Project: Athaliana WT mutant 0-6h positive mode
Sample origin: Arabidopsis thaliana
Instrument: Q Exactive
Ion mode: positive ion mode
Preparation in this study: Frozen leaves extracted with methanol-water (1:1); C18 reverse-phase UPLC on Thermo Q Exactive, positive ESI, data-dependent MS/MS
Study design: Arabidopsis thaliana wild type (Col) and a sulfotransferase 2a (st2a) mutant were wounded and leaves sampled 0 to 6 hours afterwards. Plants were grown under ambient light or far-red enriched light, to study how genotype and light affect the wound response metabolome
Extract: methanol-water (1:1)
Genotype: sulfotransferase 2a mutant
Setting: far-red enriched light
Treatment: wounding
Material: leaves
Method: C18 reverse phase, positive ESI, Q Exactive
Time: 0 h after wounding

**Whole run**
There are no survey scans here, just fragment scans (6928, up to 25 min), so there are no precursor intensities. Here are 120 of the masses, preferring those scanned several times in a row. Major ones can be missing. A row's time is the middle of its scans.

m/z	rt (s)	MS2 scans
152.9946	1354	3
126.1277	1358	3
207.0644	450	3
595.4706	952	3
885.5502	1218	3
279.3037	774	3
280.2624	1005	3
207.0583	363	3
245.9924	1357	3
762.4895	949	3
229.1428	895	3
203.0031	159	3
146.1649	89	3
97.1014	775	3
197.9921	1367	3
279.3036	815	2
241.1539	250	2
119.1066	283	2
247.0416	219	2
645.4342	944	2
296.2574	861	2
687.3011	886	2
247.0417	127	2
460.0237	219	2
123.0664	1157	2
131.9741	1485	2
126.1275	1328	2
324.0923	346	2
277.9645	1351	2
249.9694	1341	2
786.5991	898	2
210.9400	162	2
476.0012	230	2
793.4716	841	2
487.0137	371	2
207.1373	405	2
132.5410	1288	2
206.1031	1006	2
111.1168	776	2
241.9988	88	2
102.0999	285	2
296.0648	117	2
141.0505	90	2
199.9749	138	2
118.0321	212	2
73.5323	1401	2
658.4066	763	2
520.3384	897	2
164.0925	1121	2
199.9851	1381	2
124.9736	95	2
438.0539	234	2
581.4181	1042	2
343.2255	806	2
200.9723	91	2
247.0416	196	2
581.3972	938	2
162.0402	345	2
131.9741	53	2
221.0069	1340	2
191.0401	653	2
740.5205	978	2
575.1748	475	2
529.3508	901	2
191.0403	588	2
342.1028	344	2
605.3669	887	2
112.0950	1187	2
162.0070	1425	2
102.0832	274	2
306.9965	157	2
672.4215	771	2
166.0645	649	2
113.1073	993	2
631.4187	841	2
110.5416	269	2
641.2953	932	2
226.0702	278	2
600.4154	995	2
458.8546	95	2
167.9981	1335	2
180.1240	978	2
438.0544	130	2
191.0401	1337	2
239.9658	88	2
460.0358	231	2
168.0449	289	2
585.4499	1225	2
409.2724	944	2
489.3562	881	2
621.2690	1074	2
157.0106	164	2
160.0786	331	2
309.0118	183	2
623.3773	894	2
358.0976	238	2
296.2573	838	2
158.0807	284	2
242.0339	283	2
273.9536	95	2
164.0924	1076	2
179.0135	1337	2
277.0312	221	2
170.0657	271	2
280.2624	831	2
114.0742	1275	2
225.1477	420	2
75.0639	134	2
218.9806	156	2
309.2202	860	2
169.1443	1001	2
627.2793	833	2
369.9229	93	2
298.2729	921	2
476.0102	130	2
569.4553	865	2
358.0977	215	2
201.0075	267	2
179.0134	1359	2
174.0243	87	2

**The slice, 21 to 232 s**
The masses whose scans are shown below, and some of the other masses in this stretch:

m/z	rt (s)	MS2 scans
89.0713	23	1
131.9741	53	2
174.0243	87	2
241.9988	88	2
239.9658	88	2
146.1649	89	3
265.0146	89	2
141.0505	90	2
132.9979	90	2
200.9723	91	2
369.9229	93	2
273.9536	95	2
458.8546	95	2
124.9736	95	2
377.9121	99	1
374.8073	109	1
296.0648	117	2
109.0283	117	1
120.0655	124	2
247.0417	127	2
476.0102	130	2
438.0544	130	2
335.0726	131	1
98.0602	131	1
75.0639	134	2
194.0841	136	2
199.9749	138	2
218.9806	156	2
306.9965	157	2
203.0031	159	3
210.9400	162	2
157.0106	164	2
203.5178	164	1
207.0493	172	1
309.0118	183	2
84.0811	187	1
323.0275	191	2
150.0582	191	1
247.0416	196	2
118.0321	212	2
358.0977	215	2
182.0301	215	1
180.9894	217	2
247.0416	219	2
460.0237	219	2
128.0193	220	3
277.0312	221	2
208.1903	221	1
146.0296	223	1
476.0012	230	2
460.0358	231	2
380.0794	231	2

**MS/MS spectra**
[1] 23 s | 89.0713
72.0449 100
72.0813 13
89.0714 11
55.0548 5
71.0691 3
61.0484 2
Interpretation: Likely formula C3H8N2O ([M+H]+, ion C3H9N2O+). Confidence 0.98.
Ranked candidates for C3H8N2O [M+H]+: 20% beta-alaninamide, NCCC(N)=O | 8% 1,1-Dimethylurea, CN(C)C(N)=O | 72% not listed
Fragment ions: m/z 72.0449 C3H6NO+ (loss of NH3) | m/z 89.0714 precursor

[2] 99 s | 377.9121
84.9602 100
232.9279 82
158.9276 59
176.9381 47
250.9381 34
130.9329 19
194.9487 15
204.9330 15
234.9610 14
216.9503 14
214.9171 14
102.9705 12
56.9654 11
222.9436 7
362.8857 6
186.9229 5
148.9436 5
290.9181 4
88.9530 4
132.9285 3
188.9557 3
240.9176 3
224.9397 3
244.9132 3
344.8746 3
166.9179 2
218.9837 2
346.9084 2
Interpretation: Likely inorganic or metal-containing ion. Confidence 0.80.

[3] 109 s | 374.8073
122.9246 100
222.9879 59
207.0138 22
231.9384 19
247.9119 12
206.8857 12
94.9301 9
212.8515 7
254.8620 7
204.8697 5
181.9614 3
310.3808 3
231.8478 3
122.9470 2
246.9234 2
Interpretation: Likely inorganic or metal-containing ion. Confidence 0.80.

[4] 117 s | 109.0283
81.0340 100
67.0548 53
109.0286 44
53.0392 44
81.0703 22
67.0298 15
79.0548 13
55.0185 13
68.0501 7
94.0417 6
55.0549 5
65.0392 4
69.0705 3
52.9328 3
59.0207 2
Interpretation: Ion formula C6H5O2+; adduct and structure open. Confidence 1.00.
Ranked candidates: 35% 5-Hydroxymethyl-2-furancarboxaldehyde, O=Cc1ccc(CO)o1 as [M+H-H2O]+ | 4% 1,4-benzoquinone, O=C1C=CC(=O)C=C1 as [M+H]+ | 61% not listed
Fragment ions: m/z 53.0392 C4H5+ (loss of C2O2) | m/z 55.0185 C3H3O+ (loss of C3H2O) | m/z 65.0392 C5H5+ (loss of CO2) | m/z 81.0340 C5H5O+ (loss of CO) | m/z 109.0286 precursor

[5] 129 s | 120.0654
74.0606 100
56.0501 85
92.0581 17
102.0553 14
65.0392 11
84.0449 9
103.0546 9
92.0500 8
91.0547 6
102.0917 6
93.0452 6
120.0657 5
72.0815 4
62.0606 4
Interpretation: [M+H]+, C4H9NO3, CC(O)C(N)C(=O)O, threonine [level 2] Alternative with the same formula: Homoserine (NC(CCO)C(=O)O).
Fragment ions: m/z 56.0501 C3H6N+ (loss of CH2O2 + H2O) | m/z 74.0606 C3H8NO+ (loss of CH2O2) | m/z 84.0449 C4H6NO+ (loss of 2 H2O) | m/z 102.0553 C4H8NO2+ (loss of H2O) | m/z 120.0657 precursor

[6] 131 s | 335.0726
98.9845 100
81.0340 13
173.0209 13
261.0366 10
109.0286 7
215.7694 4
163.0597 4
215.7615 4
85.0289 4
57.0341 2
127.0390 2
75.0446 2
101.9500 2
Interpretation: Likely formula C9H19O11P ([M+H]+, ion C9H20O11P+). Confidence 0.98. Likely class: Glycerophospholipids.
Ranked candidates for C9H19O11P [M+H]+: 32% Glycerylphosphoinositol, O=P(O)(OCC(O)CO)OC1C(O)C(O)C(O)C(O)C1O | 4% O=P(O)(OCC(O)CO)OC1OC(CO)C(O)C(O)C1O | 3% O=P(O)(OC(CO)CO)OC1C(O)C(O)C(O)C(O)C1O (in silico) | 61% not listed
Fragment ions: m/z 81.0340 C5H5O+ | m/z 98.9845 H4O4P+ | m/z 109.0286 C6H5O2+ | m/z 173.0209 C3H10O6P+ (loss of C6H10O5) | m/z 261.0366 C6H14O9P+ (loss of C3H6O2)

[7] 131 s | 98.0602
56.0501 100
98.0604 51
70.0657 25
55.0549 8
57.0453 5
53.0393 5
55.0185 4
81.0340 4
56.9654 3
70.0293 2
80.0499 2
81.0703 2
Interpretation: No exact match. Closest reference: 5-aminopentanoate, NCCCCC(=O)O ([M+H-H2O]+ 100.0757), shifted by -2.0157 (-H2). Ion formula C5H8NO+. The scaffold is a hypothesis.
Fragment ions: m/z 53.0393 C4H5+ (loss of CH3NO) | m/z 55.0185 C3H3O+ (loss of C2H5N) | m/z 55.0549 C4H7+ (loss of HNCO) | m/z 56.0501 C3H6N+ (loss of C2H2O) | m/z 70.0293 C3H4NO+ (loss of C2H4) | m/z 70.0657 C4H8N+ (loss of CO) | m/z 80.0499 C5H6N+ (loss of H2O) | m/z 81.0340 C5H5O+ (loss of NH3) | m/z 98.0604 precursor

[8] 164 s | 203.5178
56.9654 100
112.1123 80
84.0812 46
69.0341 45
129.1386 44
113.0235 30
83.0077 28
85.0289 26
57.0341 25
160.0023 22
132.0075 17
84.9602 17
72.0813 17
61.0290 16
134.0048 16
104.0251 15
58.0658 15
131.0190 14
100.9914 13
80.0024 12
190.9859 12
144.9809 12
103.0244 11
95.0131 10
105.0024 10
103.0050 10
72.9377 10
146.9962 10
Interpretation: Not annotated.

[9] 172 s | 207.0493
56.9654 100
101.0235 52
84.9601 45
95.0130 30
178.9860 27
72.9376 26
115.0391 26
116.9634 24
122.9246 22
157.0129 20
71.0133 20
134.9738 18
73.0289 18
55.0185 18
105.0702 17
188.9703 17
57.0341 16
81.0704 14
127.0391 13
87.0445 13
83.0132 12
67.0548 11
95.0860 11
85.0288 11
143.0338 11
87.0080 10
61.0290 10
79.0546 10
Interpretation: Ion formula C7H11O7+; adduct and structure open.

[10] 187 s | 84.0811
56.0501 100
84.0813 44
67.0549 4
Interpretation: Ion formula C5H10N+; adduct and structure open. Confidence 0.91.
Ranked candidates for C5H9N [M+H]+: 16% Pentanenitrile, CCCCC#N | 4% 2-methyl-3-methylideneazetidine, C=C1CNC1C | 80% not listed
Fragment ions: m/z 56.0501 C3H6N+ (loss of C2H4) | m/z 67.0549 C5H7+ (loss of NH3) | m/z 84.0813 precursor

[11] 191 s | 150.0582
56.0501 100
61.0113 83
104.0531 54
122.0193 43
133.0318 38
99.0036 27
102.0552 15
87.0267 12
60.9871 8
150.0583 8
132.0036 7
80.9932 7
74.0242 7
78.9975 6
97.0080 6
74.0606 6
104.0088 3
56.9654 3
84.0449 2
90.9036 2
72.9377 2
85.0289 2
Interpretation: [M+H]+ of C5H11NO2S. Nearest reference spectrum Methionine, CSCCC(N)C(=O)O; the fit is partial, so an isomer is as likely.
Fragment ions: m/z 56.0501 C3H6N+ (loss of C2H6O2S) | m/z 61.0113 C2H5S+ (loss of C3H7NO2) | m/z 74.0242 C2H4NO2+ (loss of C3H8S) | m/z 74.0606 C3H8NO+ (loss of C2H4OS) | m/z 84.0449 C4H6NO+ | m/z 85.0289 C4H5O2+ | m/z 87.0267 C4H7S+ (loss of CH5NO2) | m/z 102.0552 C4H8NO2+ (loss of CH4S) | m/z 104.0531 C4H10NS+ (loss of CH2O2) | m/z 133.0318 C5H9O2S+ (loss of NH3) | m/z 150.0583 precursor

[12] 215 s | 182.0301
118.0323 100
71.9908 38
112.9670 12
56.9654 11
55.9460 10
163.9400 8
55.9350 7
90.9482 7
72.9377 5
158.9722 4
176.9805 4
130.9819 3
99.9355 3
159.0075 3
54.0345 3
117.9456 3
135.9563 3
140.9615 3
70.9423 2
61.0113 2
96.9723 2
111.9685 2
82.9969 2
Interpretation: Formula candidates: C5H12NO2S2+, score 0.15.

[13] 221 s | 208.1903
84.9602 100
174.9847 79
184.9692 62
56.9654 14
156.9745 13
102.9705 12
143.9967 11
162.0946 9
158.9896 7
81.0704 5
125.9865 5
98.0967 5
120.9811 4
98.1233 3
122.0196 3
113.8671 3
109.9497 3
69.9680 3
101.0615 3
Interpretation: Likely inorganic or metal-containing ion. Confidence 0.80.

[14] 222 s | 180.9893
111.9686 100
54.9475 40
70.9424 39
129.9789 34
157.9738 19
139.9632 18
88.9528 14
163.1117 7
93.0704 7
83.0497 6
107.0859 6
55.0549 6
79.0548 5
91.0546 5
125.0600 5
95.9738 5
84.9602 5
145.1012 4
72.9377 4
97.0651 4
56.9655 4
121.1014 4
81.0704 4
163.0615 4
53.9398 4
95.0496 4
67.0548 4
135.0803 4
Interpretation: Not annotated.

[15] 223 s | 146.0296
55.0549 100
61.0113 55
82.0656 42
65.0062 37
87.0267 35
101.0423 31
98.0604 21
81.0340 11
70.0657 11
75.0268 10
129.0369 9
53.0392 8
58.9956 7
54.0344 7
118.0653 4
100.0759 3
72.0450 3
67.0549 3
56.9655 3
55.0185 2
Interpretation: Small ions: 55.0549 C4H7+, 54.0344 C3H4N+, 53.0392 C4H5+.

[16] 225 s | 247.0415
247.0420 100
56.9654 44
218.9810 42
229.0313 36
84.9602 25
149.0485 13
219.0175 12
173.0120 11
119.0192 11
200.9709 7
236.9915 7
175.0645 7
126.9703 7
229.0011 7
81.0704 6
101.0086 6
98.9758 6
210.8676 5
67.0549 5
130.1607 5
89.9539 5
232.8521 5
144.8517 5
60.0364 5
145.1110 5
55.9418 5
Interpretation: Ion formula C7H12NaO8+; adduct and structure open. A better scan would help confirm this. Some main peaks are unassigned, so the spectrum may be mixed.

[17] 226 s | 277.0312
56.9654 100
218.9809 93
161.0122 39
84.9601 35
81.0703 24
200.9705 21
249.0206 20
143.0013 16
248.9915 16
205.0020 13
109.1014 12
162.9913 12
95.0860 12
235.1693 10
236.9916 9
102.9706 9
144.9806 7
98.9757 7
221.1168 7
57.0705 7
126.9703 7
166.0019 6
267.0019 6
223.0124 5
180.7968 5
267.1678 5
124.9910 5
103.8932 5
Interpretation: Small ions: 57.0705 C4H9+.

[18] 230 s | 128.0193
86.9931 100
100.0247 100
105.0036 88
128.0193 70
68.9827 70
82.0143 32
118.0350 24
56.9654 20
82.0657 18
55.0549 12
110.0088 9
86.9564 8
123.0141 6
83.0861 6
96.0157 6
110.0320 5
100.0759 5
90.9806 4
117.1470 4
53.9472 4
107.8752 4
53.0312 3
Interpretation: Likely magnesium adduct ion: MgC3H6NO3+. Confidence 0.87.

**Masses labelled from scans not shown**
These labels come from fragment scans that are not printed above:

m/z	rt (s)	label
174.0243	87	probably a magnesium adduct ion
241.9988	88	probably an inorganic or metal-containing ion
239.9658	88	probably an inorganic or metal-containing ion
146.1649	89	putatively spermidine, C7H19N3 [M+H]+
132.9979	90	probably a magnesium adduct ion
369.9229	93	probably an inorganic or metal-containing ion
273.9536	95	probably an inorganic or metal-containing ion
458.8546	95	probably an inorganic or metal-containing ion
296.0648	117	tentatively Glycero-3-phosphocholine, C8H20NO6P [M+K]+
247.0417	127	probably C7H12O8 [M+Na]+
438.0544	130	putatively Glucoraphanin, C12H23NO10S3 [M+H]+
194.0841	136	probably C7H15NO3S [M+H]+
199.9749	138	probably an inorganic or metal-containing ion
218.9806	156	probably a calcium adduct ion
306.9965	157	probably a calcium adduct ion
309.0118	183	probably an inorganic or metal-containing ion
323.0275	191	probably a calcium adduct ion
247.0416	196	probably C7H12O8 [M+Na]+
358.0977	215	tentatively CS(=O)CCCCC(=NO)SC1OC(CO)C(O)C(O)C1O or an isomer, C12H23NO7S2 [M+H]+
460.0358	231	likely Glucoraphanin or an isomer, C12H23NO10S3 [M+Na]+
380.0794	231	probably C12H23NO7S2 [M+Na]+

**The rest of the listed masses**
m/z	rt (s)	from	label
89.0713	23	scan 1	probably C3H8N2O [M+H]+
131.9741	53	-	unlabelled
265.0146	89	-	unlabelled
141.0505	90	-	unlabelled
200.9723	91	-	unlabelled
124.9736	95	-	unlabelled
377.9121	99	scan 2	probably an inorganic or metal-containing ion
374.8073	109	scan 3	probably an inorganic or metal-containing ion
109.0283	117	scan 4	C6H5O2+
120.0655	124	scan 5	putatively threonine or an isomer, C4H9NO3 [M+H]+
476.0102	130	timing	probably [M+K]+ of the molecule that gives 438.0544 (putatively Glucoraphanin)
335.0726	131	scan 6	probably C9H19O11P [M+H]+
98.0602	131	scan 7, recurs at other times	C5H8NO+ (perhaps background, or a peak's tail)
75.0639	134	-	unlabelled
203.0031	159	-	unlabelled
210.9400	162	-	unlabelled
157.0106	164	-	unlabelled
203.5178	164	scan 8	unlabelled
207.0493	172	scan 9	probably C7H11O7+
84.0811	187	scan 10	C5H10N+
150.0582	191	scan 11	tentatively Methionine or an isomer, C5H11NO2S [M+H]+
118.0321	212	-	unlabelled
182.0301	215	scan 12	unlabelled
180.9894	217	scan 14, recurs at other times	unlabelled (perhaps background, or a peak's tail)
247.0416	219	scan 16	probably C7H12NaO8+ (the spectrum may be mixed)
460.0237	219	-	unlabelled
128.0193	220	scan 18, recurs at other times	probably a magnesium adduct ion (perhaps background, or a peak's tail)
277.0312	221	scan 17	unlabelled
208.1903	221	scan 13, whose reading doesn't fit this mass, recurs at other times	unlabelled (perhaps background, or a peak's tail)
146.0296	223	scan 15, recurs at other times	unlabelled (perhaps background, or a peak's tail)
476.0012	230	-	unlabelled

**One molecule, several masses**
- At 130 s, 2 masses probably come from one molecule, putatively Glucoraphanin (C12H23NO10S3): 438.0544 [M+H]+ and 476.0102 [M+K]+.